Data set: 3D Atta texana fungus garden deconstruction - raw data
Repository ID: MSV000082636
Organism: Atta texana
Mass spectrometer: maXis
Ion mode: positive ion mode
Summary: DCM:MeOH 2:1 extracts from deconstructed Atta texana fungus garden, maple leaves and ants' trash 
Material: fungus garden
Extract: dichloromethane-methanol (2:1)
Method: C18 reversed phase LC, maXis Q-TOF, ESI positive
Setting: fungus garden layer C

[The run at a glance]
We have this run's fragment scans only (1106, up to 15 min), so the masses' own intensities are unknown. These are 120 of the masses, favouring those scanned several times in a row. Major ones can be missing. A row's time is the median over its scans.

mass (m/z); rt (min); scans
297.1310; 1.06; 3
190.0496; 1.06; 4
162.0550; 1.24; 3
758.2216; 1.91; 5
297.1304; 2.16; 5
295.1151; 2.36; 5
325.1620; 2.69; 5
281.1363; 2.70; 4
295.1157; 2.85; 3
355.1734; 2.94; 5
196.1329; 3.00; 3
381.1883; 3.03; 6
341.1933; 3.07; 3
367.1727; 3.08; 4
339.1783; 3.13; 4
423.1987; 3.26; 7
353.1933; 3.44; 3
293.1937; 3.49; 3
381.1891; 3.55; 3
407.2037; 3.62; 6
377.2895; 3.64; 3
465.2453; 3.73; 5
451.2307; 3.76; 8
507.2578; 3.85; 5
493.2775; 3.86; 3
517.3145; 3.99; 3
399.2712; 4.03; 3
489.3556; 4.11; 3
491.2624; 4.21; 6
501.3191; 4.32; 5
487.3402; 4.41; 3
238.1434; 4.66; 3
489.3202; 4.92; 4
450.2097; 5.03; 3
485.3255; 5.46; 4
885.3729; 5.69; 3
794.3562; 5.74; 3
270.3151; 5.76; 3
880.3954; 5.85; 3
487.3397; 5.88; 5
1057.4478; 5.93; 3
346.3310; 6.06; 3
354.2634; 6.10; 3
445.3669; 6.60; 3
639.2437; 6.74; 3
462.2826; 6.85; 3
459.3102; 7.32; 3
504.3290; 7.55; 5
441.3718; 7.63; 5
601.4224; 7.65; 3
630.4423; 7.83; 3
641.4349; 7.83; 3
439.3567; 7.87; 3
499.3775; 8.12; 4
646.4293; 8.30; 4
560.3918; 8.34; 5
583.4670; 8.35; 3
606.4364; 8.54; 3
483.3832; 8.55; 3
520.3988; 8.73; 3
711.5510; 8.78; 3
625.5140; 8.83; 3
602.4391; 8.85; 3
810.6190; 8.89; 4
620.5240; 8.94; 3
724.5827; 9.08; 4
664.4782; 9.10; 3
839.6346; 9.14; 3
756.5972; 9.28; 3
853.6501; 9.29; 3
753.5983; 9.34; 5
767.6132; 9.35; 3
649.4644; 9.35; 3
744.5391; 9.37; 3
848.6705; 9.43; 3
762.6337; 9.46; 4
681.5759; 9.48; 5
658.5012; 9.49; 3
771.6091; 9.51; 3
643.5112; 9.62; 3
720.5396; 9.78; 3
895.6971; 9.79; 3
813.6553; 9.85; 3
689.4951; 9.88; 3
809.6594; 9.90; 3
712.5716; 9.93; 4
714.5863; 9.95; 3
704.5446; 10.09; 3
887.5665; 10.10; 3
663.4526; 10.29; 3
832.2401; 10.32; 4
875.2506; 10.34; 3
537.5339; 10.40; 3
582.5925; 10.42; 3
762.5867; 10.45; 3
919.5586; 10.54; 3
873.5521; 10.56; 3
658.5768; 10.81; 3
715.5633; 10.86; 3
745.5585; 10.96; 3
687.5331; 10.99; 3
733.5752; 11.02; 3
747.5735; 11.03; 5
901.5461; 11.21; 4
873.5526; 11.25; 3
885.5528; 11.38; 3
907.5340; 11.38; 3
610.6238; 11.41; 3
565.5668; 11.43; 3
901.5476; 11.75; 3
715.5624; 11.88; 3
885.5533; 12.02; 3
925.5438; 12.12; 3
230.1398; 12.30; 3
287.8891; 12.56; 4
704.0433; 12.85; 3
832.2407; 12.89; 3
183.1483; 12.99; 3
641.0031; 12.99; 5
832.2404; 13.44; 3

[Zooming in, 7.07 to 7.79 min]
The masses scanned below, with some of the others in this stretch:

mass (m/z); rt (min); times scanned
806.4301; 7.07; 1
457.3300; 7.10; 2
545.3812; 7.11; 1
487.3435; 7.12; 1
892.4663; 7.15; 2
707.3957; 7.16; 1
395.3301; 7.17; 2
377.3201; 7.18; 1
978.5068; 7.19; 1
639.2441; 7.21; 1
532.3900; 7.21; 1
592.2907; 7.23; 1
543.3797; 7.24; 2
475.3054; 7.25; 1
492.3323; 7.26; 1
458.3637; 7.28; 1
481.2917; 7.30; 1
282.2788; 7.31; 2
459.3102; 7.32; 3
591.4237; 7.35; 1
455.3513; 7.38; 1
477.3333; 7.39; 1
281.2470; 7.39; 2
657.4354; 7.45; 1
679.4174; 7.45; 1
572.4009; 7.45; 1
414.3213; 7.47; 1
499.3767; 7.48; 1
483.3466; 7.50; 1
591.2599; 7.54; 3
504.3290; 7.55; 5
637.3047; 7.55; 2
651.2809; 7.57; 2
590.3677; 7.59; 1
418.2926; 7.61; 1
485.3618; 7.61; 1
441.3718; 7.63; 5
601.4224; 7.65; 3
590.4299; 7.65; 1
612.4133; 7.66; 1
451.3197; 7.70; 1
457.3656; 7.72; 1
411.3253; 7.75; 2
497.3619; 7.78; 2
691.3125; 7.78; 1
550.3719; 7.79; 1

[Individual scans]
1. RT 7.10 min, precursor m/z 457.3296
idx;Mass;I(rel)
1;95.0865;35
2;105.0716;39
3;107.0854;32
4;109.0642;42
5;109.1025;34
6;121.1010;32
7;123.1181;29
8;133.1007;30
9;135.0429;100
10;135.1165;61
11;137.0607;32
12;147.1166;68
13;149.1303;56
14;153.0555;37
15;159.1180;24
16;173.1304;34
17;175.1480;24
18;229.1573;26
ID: Best ion formula, uncertain: C29H45O4+.

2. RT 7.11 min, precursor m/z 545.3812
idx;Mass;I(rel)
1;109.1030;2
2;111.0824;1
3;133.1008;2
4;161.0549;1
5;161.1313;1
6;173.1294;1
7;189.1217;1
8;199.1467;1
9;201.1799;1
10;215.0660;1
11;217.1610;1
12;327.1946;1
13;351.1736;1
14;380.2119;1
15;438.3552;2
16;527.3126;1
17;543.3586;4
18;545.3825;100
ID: Best ion formula, uncertain: C33H53O6+. This scan alone may not settle the call.

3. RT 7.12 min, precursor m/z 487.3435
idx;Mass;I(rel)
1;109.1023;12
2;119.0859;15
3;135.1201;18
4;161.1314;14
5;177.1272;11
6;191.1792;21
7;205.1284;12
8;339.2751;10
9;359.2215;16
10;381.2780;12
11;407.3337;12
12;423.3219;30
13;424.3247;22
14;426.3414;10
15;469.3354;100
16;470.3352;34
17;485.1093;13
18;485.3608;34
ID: The ion is C30H47O5+. This scan alone may not settle the call.

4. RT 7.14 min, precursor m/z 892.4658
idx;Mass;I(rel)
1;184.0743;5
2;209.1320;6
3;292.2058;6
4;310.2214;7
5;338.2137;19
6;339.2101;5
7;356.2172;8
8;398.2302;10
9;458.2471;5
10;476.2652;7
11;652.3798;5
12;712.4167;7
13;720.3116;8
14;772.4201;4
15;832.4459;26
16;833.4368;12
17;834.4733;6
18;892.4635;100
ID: Best ion formula, uncertain: C44H71NNaO16+. This scan alone may not settle the call. (p = 0.81).
Peak formulas, by exact mass: m/z 892.4635 C44H71NNaO16+ precursor; m/z 834.4733 C43H71NaO14+•; m/z 652.3798 C36H55NNaO8+; m/z 476.2652 C26H38NO7+; m/z 339.2101 C26H27+; m/z 310.2214 C14H32NO6+; m/z 292.2058 C21H26N+; m/z 209.1320 C16H17+

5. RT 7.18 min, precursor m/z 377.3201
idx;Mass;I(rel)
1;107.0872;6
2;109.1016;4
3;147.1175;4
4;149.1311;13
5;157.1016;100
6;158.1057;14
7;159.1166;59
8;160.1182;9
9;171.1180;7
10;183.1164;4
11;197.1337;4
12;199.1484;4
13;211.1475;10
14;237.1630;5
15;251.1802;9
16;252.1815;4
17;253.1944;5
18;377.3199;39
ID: Best ion formula, uncertain: C28H41+. (p = 0.75).
Peak formulas, by exact mass: m/z 377.3199 C28H41+ precursor; m/z 253.1944 C19H25+; m/z 251.1802 C19H23+; m/z 237.1630 C18H21+; m/z 211.1475 C16H19+; m/z 199.1484 C15H19+; m/z 159.1166 C12H15+; m/z 157.1016 C12H13+; m/z 147.1175 C11H15+

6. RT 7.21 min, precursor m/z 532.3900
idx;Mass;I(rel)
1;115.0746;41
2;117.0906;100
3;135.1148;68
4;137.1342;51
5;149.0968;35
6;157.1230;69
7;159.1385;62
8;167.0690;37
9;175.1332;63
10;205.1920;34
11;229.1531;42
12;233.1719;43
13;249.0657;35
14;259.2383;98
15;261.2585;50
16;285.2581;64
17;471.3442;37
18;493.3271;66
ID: Fragments with one fitting formula: 159.1385 C9H19O2+, 157.1230 C9H17O2+.

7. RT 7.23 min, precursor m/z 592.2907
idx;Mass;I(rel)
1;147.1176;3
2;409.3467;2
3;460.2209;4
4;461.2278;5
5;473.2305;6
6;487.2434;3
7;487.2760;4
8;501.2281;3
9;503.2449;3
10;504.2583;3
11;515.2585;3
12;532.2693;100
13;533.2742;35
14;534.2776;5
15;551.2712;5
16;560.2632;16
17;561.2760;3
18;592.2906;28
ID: Ion C35H38N5O4+, likely [M+H]+ of C35H37N5O4; structure open. (p = 0.70). Class: Tetrapyrroles and derivatives.
Peak formulas, by exact mass: m/z 592.2906 C35H38N5O4+ precursor; m/z 560.2632 C34H34N5O3+ (CH4O lost); m/z 532.2693 C33H34N5O2+ (C2H4O2 lost); m/z 487.2760 C34H35N2O+

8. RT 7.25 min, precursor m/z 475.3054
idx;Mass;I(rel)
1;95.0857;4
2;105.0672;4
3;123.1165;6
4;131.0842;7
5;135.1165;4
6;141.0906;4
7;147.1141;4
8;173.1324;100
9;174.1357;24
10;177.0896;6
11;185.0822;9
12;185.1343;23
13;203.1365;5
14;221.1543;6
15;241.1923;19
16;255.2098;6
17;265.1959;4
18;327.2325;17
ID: Ion C28H43O6+, likely [M+H]+ of C28H42O6; structure open. This scan alone may not settle the call. (p = 0.83).
Possible structures for C28H42O6 [M+H]+ (probability): Ambruticin, CCC1OC(C(C)=CC(C)C=CC2C(C)C2C=CC2OC(CC(=O)O)CC(O)C2O)CC=C1C 0.38; other 0.62
Peak formulas, by exact mass: m/z 327.2325 C22H31O2+; m/z 255.2098 C19H27+; m/z 221.1543 C14H21O2+; m/z 173.1324 C13H17+; m/z 123.1165 C9H15+; m/z 95.0857 C7H11+

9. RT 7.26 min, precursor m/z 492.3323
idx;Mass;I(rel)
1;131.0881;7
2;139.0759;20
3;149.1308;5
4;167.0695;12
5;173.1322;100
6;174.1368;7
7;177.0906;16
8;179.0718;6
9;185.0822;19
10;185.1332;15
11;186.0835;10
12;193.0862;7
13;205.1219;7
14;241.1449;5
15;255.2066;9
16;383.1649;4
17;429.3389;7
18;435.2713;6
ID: Comes out with scan 8, and the two masses fit one molecule, C28H42O6, as [M+H]+ there and [M+NH4]+ here. The ion is then C28H46NO6+.
Peak formulas, by exact mass: m/z 205.1219 C13H17O2+; m/z 193.0862 C11H13O3+; m/z 185.1332 C14H17+; m/z 177.0906 C11H13O2+; m/z 173.1322 C13H17+; m/z 167.0695 C9H11O3+; m/z 139.0759 C8H11O2+

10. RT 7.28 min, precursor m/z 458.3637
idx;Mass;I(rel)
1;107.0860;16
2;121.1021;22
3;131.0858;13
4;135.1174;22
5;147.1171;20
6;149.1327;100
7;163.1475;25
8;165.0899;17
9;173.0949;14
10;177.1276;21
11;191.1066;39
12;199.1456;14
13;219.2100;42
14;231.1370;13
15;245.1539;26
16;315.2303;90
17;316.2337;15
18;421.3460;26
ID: Fragments with one fitting formula: 163.1475 C12H19+, 149.1327 C11H17+, 147.1171 C11H15+, 135.1174 C10H15+, 131.0858 C10H11+, 107.0860 C8H11+. Candidate ion formulas, none certain: C29H48NO3+, score 0.41.

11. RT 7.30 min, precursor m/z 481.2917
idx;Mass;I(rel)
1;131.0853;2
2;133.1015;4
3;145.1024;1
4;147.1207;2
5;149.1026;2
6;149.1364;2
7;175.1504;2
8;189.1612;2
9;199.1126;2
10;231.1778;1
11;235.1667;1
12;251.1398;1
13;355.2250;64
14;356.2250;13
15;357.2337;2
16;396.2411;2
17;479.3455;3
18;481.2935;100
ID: Ion C28H42NaO5+, likely [M+Na]+ of C28H42O5; structure open. This scan alone may not settle the call. (p = 0.78).
Possible structures for C28H42O5 [M+Na]+ (probability): Chaxine B, CC(C)C(C)C=CC(C)C1CCC2C(=CC(=O)OC3(C)CCC(O)CC3=O)C(=O)CCC21C 0.29; CC(C)C(C)C=CC(C)C1CCC2C(=CC(=O)OC3CCC(C)(O)C(=O)C3)C(=O)CCC21C 0.04; other 0.67
Peak formulas, by exact mass: m/z 481.2935 C28H42NaO5+ precursor; m/z 133.1015 C10H13+

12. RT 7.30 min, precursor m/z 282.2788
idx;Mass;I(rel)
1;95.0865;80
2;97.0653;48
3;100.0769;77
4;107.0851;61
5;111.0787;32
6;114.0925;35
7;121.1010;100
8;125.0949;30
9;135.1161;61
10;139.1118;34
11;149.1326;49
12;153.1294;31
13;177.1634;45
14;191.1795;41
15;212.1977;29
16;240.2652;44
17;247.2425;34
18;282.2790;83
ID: The ion is C18H36NO+. This scan alone may not settle the call.

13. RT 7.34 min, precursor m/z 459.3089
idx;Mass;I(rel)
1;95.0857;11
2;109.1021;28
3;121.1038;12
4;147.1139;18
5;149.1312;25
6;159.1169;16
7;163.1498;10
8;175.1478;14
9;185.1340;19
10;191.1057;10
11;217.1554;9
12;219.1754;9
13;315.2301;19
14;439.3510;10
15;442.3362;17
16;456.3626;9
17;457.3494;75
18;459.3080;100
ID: Comes out with scan 11, and the two masses fit one molecule, C28H42O5, as [M+Na]+ there and [M+H]+ here. The ion is then C28H43O5+.

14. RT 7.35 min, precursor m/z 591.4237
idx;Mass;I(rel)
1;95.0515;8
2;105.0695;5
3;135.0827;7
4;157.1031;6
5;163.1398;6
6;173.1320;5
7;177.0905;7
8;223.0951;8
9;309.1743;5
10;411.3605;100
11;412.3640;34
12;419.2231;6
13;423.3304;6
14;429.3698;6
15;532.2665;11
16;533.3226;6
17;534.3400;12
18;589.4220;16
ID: Best ion formula, uncertain: C35H59O7+. (p = 0.84).
Peak formulas, by exact mass: m/z 423.3304 C22H47O7+; m/z 411.3605 C29H47O+; m/z 223.0951 C12H15O4+; m/z 177.0905 C11H13O2+; m/z 173.1320 C13H17+; m/z 105.0695 C8H9+

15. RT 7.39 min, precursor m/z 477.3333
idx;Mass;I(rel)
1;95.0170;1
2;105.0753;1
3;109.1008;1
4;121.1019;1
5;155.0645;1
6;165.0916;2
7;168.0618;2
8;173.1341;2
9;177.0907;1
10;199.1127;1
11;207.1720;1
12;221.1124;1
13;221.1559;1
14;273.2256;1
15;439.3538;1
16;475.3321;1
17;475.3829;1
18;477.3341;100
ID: Best ion formula, uncertain: C30H46NaO3+. This scan alone may not settle the call.

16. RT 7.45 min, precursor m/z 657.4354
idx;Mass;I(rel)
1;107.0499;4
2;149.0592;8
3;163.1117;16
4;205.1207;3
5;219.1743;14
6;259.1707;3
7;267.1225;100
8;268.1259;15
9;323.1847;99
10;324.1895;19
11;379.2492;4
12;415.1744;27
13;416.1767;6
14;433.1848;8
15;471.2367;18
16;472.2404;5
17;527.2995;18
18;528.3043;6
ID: Tentatively CC(C)(C)c1cc(CCC(=O)OCC(CO)(CO)COC(=O)CCc2cc(C(C)(C)C)c(O)c(C(C)(C)C)c2)cc(C(C)(C)C)c1O (C39H60O8, [M+H]+). (p = 0.65). Class: Benzene and substituted derivatives.
Possible structures for C39H60O8 [M+H]+ (probability): CC(C)(C)c1cc(CCC(=O)OCC(CO)(CO)COC(=O)CCc2cc(C(C)(C)C)c(O)c(C(C)(C)C)c2)cc(C(C)(C)C)c1O 0.65; CC(C)(C)c1cc(CCC(=O)OCC(C)(COC(=O)CCc2cc(C(C)(C)C)c(O)c(C(C)(C)C)c2)C(O)O)cc(C(C)(C)C)c1O 0.07; other 0.28
Peak formulas, by exact mass: m/z 527.2995 C31H43O7+; m/z 471.2367 C27H35O7+; m/z 433.1848 C23H29O8+; m/z 415.1744 C23H27O7+; m/z 323.1847 C18H27O5+; m/z 267.1225 C14H19O5+; m/z 219.1743 C15H23O+; m/z 163.1117 C11H15O+; m/z 149.0592 C9H9O2+

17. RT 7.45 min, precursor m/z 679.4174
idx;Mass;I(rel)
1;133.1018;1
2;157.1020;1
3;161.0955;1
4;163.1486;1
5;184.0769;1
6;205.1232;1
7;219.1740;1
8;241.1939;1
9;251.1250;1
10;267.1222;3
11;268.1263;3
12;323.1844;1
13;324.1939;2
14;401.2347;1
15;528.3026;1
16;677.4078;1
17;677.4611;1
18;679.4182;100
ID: Elutes with scan 16, and the two masses fit one molecule, C39H60O8, as [M+H]+ there and [M+Na]+ here. From this scan alone: Fragments with one fitting formula: 163.1486 C12H19+, 133.1018 C10H13+.

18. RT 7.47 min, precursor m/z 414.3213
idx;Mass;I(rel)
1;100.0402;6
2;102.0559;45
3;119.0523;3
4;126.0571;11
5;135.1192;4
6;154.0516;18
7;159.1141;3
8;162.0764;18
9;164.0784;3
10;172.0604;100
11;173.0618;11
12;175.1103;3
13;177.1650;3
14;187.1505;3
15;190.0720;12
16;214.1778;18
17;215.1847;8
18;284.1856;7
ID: Best ion formula, uncertain: C23H44NO5+. This scan alone may not settle the call. (p = 0.84).
Peak formulas, by exact mass: m/z 284.1856 C15H26NO4+; m/z 172.0604 C7H10NO4+; m/z 162.0764 C6H12NO4+; m/z 100.0402 C4H6NO2+

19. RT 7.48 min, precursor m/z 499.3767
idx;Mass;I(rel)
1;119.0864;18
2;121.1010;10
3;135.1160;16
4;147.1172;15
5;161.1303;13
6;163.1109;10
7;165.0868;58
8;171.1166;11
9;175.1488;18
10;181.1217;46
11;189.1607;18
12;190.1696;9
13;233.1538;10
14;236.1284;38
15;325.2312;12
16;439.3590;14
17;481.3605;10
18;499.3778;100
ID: Best ion formula, uncertain: C32H51O4+.

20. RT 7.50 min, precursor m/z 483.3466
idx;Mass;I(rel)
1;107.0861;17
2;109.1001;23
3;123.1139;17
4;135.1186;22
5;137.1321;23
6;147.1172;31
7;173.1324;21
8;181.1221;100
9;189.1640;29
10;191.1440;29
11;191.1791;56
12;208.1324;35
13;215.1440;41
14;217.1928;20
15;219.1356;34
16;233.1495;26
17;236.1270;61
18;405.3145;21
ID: The ion is C31H47O4+.

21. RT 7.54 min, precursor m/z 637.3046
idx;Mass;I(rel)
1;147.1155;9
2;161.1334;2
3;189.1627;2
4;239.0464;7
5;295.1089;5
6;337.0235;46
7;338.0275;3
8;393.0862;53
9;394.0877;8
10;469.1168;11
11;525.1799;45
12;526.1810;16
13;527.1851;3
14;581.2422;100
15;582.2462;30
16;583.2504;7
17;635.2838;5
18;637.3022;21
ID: Best ion formula, uncertain: C33H51O8P2+. (p = 0.58).
Possible structures for C33H50O8P2 [M+H]+ (probability): CC(C)(C)c1ccc(OP2(=O)OCC3(CO2)COP(=O)(Oc2ccc(C(C)(C)C)cc2C(C)(C)C)OC3)c(C(C)(C)C)c1 0.47; other 0.53
Peak formulas, by exact mass: m/z 637.3022 C33H51O8P2+ precursor; m/z 581.2422 C29H43O8P2+ (C4H8 lost); m/z 525.1799 C25H35O8P2+; m/z 469.1168 C21H27O8P2+; m/z 393.0862 C15H23O8P2+; m/z 337.0235 C11H15O8P2+; m/z 295.1089 C15H20O4P+; m/z 239.0464 C11H12O4P+

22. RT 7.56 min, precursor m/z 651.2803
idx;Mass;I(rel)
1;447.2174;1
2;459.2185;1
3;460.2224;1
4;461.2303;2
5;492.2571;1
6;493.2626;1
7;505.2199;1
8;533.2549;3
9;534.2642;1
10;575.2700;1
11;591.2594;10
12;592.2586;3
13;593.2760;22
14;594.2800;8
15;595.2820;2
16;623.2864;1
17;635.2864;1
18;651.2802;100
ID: Best ion formula, uncertain: C37H39N4O7+. This scan alone may not settle the call. (p = 0.79).
Peak formulas, by exact mass: m/z 651.2802 C37H39N4O7+ precursor; m/z 623.2864 C36H39N4O6+ (CO lost); m/z 593.2760 C35H37N4O5+ (C2H2O2 lost); m/z 592.2586 C36H36N2O6+•; m/z 591.2594 C35H35N4O5+ (C2H4O2 lost); m/z 534.2642 C35H36NO4+; m/z 505.2199 C30H33O7+

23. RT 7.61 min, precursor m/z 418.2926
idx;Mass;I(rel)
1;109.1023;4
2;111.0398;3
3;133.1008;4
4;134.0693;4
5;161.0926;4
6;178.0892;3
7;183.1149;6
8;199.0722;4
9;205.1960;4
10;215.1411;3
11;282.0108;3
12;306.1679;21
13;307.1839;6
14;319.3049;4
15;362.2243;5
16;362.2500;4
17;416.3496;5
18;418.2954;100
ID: Fragments with one fitting formula: 133.1008 C10H13+.

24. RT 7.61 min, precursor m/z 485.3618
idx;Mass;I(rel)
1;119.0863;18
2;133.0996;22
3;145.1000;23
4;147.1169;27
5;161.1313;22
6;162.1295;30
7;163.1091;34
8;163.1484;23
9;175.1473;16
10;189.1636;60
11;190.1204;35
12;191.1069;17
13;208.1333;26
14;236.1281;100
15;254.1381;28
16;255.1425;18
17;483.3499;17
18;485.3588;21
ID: Best ion formula, uncertain: C31H49O4+. Much of the strong signal is not assigned to this ion.

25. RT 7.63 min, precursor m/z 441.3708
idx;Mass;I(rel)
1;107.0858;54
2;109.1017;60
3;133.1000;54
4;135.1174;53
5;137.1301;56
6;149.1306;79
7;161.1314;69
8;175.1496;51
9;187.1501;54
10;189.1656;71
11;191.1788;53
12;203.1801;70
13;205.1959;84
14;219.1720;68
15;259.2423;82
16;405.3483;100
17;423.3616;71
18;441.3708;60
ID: The ion is C30H49O2+. This scan alone may not settle the call.

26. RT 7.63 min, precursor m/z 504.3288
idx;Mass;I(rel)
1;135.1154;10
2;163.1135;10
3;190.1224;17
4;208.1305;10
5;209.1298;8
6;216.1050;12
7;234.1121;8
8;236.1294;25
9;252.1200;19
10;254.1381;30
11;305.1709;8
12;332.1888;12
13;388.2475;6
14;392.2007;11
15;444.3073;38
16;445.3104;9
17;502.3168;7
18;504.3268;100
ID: Best ion formula, uncertain: C27H47NNaO6+. (p = 0.60).
Peak formulas, by exact mass: m/z 504.3268 C27H47NNaO6+ precursor; m/z 444.3073 C25H43NNaO4+ (C2H4O2 lost); m/z 388.2475 C21H35NNaO4+; m/z 305.1709 C16H26NaO4+; m/z 254.1381 C13H20NO4+; m/z 252.1200 C11H19NNaO4+; m/z 234.1121 C13H16NO3+; m/z 208.1305 C10H19NNaO2+; m/z 190.1224 C12H16NO+

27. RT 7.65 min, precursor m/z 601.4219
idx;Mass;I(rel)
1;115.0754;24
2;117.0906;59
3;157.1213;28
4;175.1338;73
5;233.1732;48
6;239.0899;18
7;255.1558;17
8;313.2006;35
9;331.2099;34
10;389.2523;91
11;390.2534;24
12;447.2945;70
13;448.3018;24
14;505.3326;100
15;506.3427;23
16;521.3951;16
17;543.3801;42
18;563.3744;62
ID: Best ion formula, uncertain: C40H57O4+. This scan alone may not settle the call.

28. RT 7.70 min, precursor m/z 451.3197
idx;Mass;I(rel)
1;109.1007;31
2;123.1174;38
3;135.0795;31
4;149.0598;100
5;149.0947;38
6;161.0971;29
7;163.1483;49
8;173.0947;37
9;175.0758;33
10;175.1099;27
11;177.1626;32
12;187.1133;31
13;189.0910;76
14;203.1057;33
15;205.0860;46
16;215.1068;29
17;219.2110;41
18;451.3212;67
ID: Best ion formula, uncertain: C30H43O3+. (p = 0.74).
Peak formulas, by exact mass: m/z 451.3212 C30H43O3+ precursor; m/z 219.2110 C16H27+; m/z 215.1068 C14H15O2+; m/z 205.0860 C12H13O3+; m/z 203.1057 C13H15O2+; m/z 189.0910 C12H13O2+; m/z 175.0758 C11H11O2+; m/z 163.1483 C12H19+; m/z 149.0598 C9H9O2+; m/z 135.0795 C9H11O+; m/z 123.1174 C9H15+; m/z 109.1007 C8H13+

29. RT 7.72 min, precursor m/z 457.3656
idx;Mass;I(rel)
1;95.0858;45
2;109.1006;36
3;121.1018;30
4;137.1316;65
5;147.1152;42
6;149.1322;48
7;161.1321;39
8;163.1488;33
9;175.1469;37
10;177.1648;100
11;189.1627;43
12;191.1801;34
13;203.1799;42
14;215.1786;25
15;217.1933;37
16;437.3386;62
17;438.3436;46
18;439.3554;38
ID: Ion C30H49O3+, likely [M+H]+ of C30H48O3; structure open.

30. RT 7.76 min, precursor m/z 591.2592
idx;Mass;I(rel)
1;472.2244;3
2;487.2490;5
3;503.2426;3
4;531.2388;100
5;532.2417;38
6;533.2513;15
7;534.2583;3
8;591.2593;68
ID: Best ion formula, uncertain: C35H35N4O5+. This scan alone may not settle the call. (p = 0.80).
Peak formulas, by exact mass: m/z 591.2593 C35H35N4O5+ precursor; m/z 531.2388 C33H31N4O3+ (C2H4O2 lost)

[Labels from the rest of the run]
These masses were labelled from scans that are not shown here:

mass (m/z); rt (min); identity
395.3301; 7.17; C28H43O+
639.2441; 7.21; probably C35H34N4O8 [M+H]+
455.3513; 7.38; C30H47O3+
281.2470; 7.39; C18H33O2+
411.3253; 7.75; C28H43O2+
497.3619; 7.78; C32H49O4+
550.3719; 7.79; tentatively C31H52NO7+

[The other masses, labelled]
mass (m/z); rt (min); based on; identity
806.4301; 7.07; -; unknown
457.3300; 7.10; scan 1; tentatively C29H45O4+
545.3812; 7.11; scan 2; tentatively C33H53O6+
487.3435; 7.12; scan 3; probably C30H47O5+
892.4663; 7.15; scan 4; tentatively C44H71NNaO16+
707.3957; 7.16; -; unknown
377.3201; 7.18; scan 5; tentatively C28H41+
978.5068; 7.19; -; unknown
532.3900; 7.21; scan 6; unknown
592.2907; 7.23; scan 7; probably C35H37N5O4 [M+H]+
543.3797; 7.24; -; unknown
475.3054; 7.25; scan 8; probably C28H42O6 [M+H]+
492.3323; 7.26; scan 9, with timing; probably [M+NH4]+ of the molecule that gives 475.3054 (C28H42O6)
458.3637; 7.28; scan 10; unknown
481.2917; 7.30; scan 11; probably C28H42O5 [M+Na]+
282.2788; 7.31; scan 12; probably C18H36NO+
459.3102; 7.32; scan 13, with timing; probably [M+H]+ of the molecule that gives 481.2917 (C28H42O5)
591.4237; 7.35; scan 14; tentatively C35H59O7+
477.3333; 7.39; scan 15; tentatively C30H46NaO3+
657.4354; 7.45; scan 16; tentatively CC(C)(C)c1cc(CCC(=O)OCC(CO)(CO)COC(=O)CCc2cc(C(C)(C)C)c(O)c(C(C)(C)C)c2)cc(C(C)(C)C)c1O, C39H60O8 [M+H]+, usually a lab contaminant
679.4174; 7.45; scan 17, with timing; probably [M+Na]+ of the molecule that gives 657.4354 (C39H60O8), usually a lab contaminant
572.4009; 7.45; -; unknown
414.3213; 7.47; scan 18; tentatively C23H44NO5+
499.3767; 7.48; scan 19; tentatively C32H51O4+
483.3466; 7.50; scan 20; probably C31H47O4+
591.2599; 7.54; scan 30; tentatively C35H35N4O5+
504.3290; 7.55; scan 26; tentatively C27H47NNaO6+
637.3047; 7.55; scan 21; tentatively C33H51O8P2+
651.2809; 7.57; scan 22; tentatively C37H39N4O7+
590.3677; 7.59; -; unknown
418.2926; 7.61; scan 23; unknown
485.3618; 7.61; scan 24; tentatively C31H49O4+ (the spectrum may be mixed)
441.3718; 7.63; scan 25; probably C30H49O2+
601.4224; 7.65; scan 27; tentatively C40H57O4+
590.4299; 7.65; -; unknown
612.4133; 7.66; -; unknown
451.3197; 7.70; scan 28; tentatively C30H43O3+
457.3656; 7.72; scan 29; probably C30H48O3 [M+H]+
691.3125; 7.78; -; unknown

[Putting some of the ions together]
- At 7.25 min, 2 masses probably come from one molecule, C28H42O6: 475.3054 [M+H]+ and 492.3323 [M+NH4]+.
- At 7.30 min, 2 masses probably come from one molecule, C28H42O5: 481.2917 [M+Na]+ and 459.3102 [M+H]+.
- At 7.45 min, 2 masses probably come from one molecule, tentatively CC(C)(C)c1cc(CCC(=O)OCC(CO)(CO)COC(=O)CCc2cc(C(C)(C)C)c(O)c(C(C)(C)C)c2)cc(C(C)(C)C)c1O (C39H60O8), usually a lab contaminant: 657.4354 [M+H]+ and 679.4174 [M+Na]+.